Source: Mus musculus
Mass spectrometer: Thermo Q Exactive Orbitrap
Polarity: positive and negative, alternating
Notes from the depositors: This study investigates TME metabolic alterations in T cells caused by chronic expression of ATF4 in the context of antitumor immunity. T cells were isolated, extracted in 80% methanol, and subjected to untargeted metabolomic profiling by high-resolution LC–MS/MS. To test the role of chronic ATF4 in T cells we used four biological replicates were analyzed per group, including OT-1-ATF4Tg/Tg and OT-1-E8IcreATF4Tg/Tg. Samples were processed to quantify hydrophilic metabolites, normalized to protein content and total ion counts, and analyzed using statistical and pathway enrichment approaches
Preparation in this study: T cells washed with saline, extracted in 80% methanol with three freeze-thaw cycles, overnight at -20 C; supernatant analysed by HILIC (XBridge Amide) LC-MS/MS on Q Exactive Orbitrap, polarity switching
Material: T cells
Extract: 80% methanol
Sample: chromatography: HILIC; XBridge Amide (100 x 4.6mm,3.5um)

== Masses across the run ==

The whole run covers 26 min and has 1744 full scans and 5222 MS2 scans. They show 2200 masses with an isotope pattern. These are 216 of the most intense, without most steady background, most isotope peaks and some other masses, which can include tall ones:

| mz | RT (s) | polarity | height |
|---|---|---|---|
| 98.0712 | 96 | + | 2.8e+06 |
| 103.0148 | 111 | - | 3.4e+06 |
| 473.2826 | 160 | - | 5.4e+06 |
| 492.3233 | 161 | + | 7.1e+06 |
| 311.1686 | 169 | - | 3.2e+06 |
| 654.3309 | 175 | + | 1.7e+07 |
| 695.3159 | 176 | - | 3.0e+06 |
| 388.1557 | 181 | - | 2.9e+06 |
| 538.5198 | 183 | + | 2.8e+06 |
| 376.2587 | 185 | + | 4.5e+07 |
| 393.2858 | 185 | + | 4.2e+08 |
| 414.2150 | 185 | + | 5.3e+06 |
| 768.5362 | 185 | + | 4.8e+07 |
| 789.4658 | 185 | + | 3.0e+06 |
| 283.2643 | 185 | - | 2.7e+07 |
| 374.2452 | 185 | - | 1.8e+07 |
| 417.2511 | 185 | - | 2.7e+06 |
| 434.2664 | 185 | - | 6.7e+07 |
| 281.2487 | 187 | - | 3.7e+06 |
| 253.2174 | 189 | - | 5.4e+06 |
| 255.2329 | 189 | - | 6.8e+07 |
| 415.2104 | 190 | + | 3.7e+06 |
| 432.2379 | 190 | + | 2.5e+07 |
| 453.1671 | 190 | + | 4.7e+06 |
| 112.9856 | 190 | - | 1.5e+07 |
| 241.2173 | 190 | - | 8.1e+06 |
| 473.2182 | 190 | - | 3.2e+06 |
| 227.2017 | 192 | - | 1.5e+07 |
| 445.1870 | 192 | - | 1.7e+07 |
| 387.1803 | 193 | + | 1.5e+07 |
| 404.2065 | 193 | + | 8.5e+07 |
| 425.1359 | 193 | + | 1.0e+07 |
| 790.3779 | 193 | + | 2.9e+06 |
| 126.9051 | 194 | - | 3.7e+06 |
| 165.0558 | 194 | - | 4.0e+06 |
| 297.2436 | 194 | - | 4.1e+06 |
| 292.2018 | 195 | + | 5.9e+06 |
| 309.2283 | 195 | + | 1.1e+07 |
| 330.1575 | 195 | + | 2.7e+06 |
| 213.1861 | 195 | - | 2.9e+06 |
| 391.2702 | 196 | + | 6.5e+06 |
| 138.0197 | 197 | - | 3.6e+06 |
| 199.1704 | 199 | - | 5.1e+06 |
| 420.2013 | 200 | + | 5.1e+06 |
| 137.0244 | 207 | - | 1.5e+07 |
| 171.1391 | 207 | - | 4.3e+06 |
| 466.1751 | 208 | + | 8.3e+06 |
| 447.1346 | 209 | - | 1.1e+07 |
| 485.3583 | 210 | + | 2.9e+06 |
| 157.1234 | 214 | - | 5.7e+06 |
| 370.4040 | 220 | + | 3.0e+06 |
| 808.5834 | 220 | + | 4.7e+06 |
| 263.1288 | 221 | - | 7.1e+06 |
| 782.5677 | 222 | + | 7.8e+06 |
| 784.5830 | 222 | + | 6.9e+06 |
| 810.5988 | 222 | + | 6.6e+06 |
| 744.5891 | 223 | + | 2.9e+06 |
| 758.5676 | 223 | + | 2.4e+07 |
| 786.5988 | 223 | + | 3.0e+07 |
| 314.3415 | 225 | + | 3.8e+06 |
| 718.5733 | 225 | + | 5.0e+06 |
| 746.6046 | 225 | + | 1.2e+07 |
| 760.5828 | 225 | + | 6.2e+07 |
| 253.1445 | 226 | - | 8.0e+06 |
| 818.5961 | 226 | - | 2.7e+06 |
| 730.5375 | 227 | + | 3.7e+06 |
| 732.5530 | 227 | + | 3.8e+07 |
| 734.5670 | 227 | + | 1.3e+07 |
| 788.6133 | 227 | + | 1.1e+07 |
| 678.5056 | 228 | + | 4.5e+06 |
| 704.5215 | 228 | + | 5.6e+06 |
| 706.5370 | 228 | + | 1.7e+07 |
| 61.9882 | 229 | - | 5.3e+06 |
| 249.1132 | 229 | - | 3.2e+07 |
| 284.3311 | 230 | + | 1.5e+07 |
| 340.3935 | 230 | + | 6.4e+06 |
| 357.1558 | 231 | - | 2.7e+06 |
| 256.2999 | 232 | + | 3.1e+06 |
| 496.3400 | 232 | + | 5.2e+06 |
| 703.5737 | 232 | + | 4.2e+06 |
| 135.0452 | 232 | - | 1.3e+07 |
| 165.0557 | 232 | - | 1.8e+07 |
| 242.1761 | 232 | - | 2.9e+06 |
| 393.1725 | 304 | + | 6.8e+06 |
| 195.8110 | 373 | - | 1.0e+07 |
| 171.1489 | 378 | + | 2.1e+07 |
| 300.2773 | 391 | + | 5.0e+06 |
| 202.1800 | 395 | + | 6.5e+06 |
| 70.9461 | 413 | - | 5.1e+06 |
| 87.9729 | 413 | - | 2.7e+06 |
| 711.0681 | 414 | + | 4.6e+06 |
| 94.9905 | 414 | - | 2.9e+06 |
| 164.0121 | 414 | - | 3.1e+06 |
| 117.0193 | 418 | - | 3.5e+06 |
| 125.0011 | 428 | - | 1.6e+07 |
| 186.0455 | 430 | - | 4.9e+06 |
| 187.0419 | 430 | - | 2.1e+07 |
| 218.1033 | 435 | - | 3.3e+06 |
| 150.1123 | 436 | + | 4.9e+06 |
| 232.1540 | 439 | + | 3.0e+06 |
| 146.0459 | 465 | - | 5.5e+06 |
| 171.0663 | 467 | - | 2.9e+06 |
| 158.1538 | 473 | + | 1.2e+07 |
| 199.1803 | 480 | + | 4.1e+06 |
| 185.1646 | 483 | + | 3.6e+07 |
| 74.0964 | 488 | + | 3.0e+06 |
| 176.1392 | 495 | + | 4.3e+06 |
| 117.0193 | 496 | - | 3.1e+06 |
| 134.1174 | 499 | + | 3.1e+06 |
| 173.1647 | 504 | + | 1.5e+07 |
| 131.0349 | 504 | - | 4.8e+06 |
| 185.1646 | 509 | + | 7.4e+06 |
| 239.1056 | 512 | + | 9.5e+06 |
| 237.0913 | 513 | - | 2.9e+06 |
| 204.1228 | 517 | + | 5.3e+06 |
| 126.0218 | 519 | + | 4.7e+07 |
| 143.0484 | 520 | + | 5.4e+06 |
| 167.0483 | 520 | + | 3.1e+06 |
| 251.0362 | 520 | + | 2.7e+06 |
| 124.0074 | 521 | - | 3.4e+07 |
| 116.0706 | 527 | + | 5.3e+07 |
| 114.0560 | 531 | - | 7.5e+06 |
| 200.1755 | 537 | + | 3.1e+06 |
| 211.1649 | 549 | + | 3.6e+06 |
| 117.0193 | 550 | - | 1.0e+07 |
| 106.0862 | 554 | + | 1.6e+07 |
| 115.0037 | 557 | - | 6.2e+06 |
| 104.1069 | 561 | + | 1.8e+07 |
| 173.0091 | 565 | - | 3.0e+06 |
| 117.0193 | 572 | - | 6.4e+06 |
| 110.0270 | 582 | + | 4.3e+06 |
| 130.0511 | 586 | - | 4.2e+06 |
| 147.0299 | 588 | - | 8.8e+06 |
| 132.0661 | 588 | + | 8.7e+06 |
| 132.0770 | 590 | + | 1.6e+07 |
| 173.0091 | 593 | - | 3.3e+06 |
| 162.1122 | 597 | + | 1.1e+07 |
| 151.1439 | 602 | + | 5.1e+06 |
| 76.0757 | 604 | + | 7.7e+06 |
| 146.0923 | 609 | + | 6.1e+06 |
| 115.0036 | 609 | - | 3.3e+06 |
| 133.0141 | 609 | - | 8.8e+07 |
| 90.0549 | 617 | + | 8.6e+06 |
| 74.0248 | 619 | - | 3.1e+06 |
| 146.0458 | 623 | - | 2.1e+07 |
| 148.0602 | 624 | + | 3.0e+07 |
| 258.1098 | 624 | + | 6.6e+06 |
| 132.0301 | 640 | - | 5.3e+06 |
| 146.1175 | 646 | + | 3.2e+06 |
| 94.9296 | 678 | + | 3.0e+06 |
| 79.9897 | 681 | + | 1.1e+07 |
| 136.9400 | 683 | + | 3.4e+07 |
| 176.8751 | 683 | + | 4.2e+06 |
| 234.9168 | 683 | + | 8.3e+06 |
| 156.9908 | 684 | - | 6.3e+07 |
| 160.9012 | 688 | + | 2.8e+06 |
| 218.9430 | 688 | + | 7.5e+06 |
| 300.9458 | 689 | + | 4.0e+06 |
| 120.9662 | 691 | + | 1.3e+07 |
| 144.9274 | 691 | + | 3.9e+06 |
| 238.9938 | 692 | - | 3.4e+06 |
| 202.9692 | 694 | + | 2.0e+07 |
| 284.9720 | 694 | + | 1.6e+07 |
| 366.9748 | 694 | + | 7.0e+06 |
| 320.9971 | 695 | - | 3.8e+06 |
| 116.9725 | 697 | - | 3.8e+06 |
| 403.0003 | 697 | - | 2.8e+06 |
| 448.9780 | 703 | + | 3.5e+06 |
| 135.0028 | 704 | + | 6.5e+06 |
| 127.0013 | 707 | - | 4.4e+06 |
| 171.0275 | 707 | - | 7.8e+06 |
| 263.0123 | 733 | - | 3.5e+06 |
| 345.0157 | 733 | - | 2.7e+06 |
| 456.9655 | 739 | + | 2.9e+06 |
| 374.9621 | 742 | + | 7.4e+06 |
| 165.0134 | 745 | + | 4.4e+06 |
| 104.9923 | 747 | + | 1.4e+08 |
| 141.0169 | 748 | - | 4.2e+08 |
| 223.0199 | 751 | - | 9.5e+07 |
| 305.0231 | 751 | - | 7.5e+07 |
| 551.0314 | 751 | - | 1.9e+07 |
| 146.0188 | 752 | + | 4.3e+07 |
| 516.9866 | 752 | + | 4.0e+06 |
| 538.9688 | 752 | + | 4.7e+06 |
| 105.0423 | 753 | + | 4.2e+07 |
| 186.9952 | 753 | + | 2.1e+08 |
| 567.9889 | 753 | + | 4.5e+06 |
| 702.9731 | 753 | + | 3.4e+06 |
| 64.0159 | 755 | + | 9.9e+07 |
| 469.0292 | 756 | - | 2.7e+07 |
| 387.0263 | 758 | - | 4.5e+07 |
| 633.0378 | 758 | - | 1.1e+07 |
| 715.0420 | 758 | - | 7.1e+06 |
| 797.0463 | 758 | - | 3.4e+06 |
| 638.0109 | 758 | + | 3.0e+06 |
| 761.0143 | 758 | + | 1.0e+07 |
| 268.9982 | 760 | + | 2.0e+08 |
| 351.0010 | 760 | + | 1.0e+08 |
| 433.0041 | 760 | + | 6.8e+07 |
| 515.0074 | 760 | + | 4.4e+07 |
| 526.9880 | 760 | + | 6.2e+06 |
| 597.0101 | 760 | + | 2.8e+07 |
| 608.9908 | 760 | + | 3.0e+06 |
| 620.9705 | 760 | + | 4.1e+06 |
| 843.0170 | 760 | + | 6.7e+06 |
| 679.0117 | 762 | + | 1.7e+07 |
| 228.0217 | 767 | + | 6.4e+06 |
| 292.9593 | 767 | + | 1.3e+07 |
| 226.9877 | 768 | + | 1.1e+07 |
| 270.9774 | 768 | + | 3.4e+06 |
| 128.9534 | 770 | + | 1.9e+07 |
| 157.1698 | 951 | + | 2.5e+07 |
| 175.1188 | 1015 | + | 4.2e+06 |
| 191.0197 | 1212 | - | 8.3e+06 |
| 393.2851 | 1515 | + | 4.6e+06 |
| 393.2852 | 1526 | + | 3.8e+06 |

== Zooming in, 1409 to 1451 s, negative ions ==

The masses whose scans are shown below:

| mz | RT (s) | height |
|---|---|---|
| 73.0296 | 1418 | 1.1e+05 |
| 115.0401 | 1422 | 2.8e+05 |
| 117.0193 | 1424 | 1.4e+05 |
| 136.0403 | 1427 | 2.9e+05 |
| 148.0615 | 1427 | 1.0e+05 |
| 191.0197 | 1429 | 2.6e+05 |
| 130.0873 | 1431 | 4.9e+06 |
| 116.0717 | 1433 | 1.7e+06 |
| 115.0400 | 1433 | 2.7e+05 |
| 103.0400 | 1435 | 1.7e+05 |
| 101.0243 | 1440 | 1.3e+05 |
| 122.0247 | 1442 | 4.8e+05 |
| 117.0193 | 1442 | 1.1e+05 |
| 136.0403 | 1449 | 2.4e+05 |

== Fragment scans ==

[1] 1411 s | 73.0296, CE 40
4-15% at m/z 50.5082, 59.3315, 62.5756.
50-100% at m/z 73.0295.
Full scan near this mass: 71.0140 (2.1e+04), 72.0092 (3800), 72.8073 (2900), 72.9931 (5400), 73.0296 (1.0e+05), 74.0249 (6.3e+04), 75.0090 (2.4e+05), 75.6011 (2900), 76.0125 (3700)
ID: The ion is C3H5O2-. Possibly formed in the source.

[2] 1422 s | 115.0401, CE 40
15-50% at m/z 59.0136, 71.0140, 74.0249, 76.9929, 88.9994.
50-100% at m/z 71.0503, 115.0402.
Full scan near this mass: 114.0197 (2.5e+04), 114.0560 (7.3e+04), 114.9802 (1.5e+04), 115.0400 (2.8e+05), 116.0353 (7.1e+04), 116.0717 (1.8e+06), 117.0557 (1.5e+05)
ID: The ion is C5H7O3-. (p = 1.00).
Peaks:
  59.0136 C2H3O2- (C3H4O lost)
  71.0140 C3H3O2- (C2H4O lost)
  71.0503 C4H7O- (CO2 lost)
  115.0402 C5H7O3- precursor

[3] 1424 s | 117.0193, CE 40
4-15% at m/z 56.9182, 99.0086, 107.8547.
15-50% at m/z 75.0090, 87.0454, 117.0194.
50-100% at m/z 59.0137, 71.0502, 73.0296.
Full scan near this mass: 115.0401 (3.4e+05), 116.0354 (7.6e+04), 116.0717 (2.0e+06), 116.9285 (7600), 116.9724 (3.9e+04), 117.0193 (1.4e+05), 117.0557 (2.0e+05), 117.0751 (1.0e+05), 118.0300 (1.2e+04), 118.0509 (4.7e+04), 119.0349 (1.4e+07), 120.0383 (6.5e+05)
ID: The ion is C4H5O4-. (p = 1.00).
Peaks:
  59.0137 C2H3O2- (C2H2O2 lost)
  73.0296 C3H5O2- (CO2 lost)
  75.0090 C2H3O3- (C2H2O lost)
  99.0086 C4H3O3- (H2O lost)
  117.0194 C4H5O4- precursor

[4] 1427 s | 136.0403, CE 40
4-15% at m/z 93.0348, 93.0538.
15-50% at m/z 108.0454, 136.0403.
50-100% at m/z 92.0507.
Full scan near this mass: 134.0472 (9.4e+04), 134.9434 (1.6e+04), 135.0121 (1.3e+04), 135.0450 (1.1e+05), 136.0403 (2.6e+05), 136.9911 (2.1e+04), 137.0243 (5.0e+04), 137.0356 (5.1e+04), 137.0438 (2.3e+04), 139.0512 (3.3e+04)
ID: C7H6NO2-; most likely C7H7NO2 as [M-H]-. No structure assigned. (p = 0.98).
Peaks:
  92.0507 C6H6N- (CO2 lost)
  93.0348 C6H5O- (HNCO lost)
  108.0454 C6H6NO- (CO lost)
  136.0403 C7H6NO2- precursor
Structure candidates for C7H7NO2 [M-H]-, most likely first:
  2-Aminobenzoic acid, Nc1ccccc1C(=O)O: 0.05
  N-hydroxy-N-phenylformamide, O=CN(O)c1ccccc1: 0.03
  4-aminobenzoic acid, Nc1ccc(C(=O)O)cc1: 0.03
  not listed: 0.89

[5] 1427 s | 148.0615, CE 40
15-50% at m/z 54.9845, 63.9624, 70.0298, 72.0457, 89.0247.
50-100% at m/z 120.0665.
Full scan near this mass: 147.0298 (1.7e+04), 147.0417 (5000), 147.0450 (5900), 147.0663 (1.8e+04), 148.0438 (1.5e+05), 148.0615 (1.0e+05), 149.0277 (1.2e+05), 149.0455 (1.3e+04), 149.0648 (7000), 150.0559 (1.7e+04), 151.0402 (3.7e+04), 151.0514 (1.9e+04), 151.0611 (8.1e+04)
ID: The ion is C5H10NO4-. (p = 0.99).
Peaks:
  70.0298 C3H4NO- (C2H6O3 lost)
  72.0457 C3H6NO- (C2H4O3 lost)
  89.0247 C3H5O3- (C2H5NO lost)
  120.0665 C4H10NO3- (CO lost)

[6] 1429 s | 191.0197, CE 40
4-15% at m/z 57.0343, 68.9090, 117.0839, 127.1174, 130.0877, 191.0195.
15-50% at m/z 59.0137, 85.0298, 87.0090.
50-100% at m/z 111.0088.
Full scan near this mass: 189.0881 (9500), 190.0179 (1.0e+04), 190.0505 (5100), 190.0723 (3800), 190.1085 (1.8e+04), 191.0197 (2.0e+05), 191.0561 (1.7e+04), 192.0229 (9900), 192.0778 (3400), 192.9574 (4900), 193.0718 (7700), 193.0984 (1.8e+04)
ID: [M-H]-, C6H8O7, O=C(O)CC(O)(CC(=O)O)C(=O)O, Citric acid [level 2]. Belongs to Organic acids and derivatives > Carboxylic acids and derivatives.
Peaks:
  57.0343 C3H5O- (C3H2O6 lost)
  59.0137 C2H3O2- acetate or sugar cross-ring ion
  85.0298 C4H5O2- (C2H2O5 lost)
  87.0090 C3H3O3- (C3H4O4 lost)
  111.0088 C5H3O3- (CH4O4 lost)
  191.0195 C6H7O7- precursor

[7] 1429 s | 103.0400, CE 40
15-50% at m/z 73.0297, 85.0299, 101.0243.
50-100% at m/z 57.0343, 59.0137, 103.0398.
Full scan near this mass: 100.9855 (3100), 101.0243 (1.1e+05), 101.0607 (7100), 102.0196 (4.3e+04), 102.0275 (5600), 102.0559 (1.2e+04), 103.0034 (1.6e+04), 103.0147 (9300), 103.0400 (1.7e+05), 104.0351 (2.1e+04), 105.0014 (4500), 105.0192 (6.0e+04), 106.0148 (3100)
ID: The ion is C4H7O3-. (p = 1.00).
Peaks:
  57.0343 C3H5O- (CH2O2 lost)
  59.0137 C2H3O2- (C2H4O lost)
  73.0297 C3H5O2- (CH2O lost)
  85.0299 C4H5O2- (H2O lost)
  103.0398 C4H7O3- precursor

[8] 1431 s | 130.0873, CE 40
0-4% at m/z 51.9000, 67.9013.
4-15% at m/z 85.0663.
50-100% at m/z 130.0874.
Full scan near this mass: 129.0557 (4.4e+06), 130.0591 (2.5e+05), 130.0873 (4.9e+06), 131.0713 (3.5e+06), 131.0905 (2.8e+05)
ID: The ion is C6H12NO2-. (p = 1.00).
Peaks:
  85.0663 C5H9O- (CH3NO lost)
  130.0874 C6H12NO2- precursor

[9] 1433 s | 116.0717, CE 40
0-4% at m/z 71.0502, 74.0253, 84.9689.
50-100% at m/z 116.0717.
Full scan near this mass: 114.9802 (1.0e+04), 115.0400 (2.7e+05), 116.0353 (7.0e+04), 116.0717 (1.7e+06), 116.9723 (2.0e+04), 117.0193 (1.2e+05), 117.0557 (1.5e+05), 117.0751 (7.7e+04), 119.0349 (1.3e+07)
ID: The ion is C5H10NO2-. (p = 0.98).
Peaks:
  71.0502 C4H7O- (CH3NO lost)
  74.0253 C2H4NO2- (C3H6 lost)
  116.0717 C5H10NO2- precursor

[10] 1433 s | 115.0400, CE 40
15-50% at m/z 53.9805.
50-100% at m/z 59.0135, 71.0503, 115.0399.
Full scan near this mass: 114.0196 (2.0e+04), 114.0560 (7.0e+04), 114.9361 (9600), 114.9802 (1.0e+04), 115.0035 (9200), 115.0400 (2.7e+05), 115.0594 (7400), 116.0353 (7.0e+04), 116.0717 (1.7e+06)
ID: The ion is C5H7O3-. (p = 1.00).
Peaks:
  59.0135 C2H3O2- (C3H4O lost)
  71.0503 C4H7O- (CO2 lost)
  115.0399 C5H7O3- precursor

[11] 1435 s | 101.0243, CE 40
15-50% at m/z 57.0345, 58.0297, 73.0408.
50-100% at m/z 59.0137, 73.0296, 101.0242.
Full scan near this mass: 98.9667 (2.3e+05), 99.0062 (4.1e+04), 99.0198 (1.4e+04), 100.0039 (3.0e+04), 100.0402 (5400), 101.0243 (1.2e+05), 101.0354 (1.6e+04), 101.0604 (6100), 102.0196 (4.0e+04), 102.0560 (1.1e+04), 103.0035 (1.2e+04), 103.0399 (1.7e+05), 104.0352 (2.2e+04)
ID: C4H5O3-; most likely C4H6O3 as [M-H]-. No structure assigned. (p = 0.99).
Peaks:
  57.0345 C3H5O- (CO2 lost)
  59.0137 C2H3O2- (C2H2O lost)
  73.0296 C3H5O2- (CO lost)
  101.0242 C4H5O3- precursor
Structure candidates for C4H6O3 [M-H]-, most likely first:
  2-Oxobutyric acid, CCC(=O)C(=O)O: 0.36
  Methylmalonic acid semialdehyde, CC(C=O)C(=O)O: 0.06
  Methyl pyruvate, COC(=O)C(C)=O: 0.05
  3-hydroxybut-2-enoic acid, CC(O)=CC(=O)O: 0.04
  1-hydroxybutane-2,3-dione, CC(=O)C(=O)CO (in silico): 0.03
  not listed: 0.46

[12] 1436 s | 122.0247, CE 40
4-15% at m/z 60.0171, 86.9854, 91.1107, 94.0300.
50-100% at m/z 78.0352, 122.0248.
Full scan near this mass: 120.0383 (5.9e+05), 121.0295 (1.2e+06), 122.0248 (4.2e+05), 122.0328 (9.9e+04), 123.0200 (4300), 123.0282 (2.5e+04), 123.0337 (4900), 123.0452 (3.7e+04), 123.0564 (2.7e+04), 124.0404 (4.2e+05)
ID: Ranked ion formulas (unconfirmed): C6H4NO2-, score 0.87. The first would be C6H5NO2 as [M-H]-. If C6H4NO2-: assigned product ions: 94.0300 C5H4NO-, 78.0352 C5H4N-. Precursor loses CO to 94.0300, CO2 to 78.0352.

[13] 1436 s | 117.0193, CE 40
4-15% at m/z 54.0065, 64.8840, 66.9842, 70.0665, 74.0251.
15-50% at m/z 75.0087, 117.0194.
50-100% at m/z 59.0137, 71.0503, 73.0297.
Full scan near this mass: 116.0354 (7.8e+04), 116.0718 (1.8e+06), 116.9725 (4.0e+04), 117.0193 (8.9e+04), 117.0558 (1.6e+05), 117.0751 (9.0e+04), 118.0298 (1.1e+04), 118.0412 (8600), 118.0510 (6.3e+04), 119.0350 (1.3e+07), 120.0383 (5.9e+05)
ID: The ion is C4H5O4-. (p = 1.00).
Peaks:
  59.0137 C2H3O2- (C2H2O2 lost)
  73.0297 C3H5O2- (CO2 lost)
  75.0087 C2H3O3- (C2H2O lost)
  117.0194 C4H5O4- precursor

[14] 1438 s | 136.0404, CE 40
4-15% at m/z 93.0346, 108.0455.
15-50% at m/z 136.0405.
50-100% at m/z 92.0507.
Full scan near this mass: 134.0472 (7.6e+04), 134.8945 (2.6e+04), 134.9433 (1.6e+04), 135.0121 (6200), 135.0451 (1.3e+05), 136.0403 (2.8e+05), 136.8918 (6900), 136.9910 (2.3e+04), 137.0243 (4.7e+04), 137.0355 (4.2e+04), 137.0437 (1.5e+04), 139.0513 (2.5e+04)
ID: C7H6NO2-; most likely C7H7NO2 as [M-H]-. No structure assigned. (p = 0.98).
Peaks:
  92.0507 C6H6N- (CO2 lost)
  93.0346 C6H5O- (HNCO lost)
  108.0455 C6H6NO- (CO lost)
  136.0405 C7H6NO2- precursor
Structure candidates for C7H7NO2 [M-H]-, most likely first:
  2-Aminobenzoic acid, Nc1ccccc1C(=O)O: 0.05
  N-hydroxy-N-phenylformamide, O=CN(O)c1ccccc1: 0.03
  4-aminobenzoic acid, Nc1ccc(C(=O)O)cc1: 0.03
  not listed: 0.89

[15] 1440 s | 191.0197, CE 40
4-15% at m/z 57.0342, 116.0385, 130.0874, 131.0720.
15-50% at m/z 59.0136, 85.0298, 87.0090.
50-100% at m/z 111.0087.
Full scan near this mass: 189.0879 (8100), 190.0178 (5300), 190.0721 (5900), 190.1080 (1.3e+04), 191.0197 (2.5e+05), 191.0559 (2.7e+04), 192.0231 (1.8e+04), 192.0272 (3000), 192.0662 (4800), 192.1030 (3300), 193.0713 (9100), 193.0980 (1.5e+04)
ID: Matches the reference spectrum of Citric acid. Formula C6H8O7, ion [M-H]-, structure O=C(O)CC(O)(CC(=O)O)C(=O)O.
Peaks:
  57.0342 C3H5O- (C3H2O6 lost)
  59.0136 C2H3O2- acetate or sugar cross-ring ion
  85.0298 C4H5O2- (C2H2O5 lost)
  87.0090 C3H3O3- (C3H4O4 lost)
  111.0087 C5H3O3- (CH4O4 lost)

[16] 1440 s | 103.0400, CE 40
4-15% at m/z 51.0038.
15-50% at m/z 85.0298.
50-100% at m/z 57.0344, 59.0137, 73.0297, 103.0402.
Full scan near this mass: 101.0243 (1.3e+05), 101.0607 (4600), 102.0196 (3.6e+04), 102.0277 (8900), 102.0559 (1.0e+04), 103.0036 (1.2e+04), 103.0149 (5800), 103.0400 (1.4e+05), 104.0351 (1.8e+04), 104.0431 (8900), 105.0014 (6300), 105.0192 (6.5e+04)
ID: The ion is C4H7O3-. (p = 1.00).
Peaks:
  57.0344 C3H5O- (CH2O2 lost)
  59.0137 C2H3O2- (C2H4O lost)
  73.0297 C3H5O2- (CH2O lost)
  85.0298 C4H5O2- (H2O lost)
  103.0402 C4H7O3- precursor

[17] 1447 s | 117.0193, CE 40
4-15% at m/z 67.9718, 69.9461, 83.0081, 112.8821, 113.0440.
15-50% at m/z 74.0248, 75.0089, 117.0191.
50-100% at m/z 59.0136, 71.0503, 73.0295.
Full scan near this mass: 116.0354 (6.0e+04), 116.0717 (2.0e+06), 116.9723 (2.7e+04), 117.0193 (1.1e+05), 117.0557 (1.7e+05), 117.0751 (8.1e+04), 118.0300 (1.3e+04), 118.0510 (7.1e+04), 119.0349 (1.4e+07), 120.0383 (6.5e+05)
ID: The ion is C4H5O4-. (p = 1.00).
Peaks:
  59.0136 C2H3O2- (C2H2O2 lost)
  73.0295 C3H5O2- (CO2 lost)
  75.0089 C2H3O3- (C2H2O lost)
  117.0191 C4H5O4- precursor

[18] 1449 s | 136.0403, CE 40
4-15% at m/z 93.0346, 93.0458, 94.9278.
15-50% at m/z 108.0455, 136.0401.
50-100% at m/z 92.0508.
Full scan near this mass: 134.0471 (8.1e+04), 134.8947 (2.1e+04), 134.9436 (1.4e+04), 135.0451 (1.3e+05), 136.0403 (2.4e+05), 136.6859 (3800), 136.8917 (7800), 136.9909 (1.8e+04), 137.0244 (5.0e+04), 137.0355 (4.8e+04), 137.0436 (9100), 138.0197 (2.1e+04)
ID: C7H6NO2-; most likely C7H7NO2 as [M-H]-. No structure assigned. (p = 0.97).
Peaks:
  92.0508 C6H6N- (CO2 lost)
  93.0346 C6H5O- (HNCO lost)
  108.0455 C6H6NO- (CO lost)
  136.0401 C7H6NO2- precursor
Structure candidates for C7H7NO2 [M-H]-, most likely first:
  2-Aminobenzoic acid, Nc1ccccc1C(=O)O: 0.05
  N-hydroxy-N-phenylformamide, O=CN(O)c1ccccc1: 0.03
  4-aminobenzoic acid, Nc1ccc(C(=O)O)cc1: 0.03
  not listed: 0.89

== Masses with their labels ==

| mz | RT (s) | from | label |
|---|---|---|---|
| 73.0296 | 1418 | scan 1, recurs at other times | probably C3H5O2- (perhaps background, or a peak's tail) |
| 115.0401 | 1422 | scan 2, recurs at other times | C5H7O3- (perhaps background, or a peak's tail) |
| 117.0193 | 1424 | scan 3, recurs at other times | C4H5O4- (perhaps background, or a peak's tail) |
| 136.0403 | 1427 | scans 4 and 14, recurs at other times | probably C7H7NO2 [M-H]- (perhaps background, or a peak's tail) |
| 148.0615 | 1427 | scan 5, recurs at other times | C5H10NO4- (perhaps background, or a peak's tail) |
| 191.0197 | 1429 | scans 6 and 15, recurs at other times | putatively Citric acid, C6H8O7 [M-H]- (perhaps background, or a peak's tail) |
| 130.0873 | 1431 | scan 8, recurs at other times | C6H12NO2- (perhaps background, or a peak's tail) |
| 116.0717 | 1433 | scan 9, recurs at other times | C5H10NO2- (perhaps background, or a peak's tail) |
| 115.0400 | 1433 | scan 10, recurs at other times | C5H7O3- (perhaps background, or a peak's tail) |
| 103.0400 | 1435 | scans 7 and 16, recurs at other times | C4H7O3- (perhaps background, or a peak's tail) |
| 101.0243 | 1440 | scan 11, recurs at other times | probably C4H6O3 [M-H]- (perhaps background, or a peak's tail) |
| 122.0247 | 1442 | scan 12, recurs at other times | not assigned (perhaps background, or a peak's tail) |
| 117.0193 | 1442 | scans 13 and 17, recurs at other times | C4H5O4- (perhaps background, or a peak's tail) |
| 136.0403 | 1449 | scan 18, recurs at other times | probably C7H7NO2 [M-H]- (perhaps background, or a peak's tail) |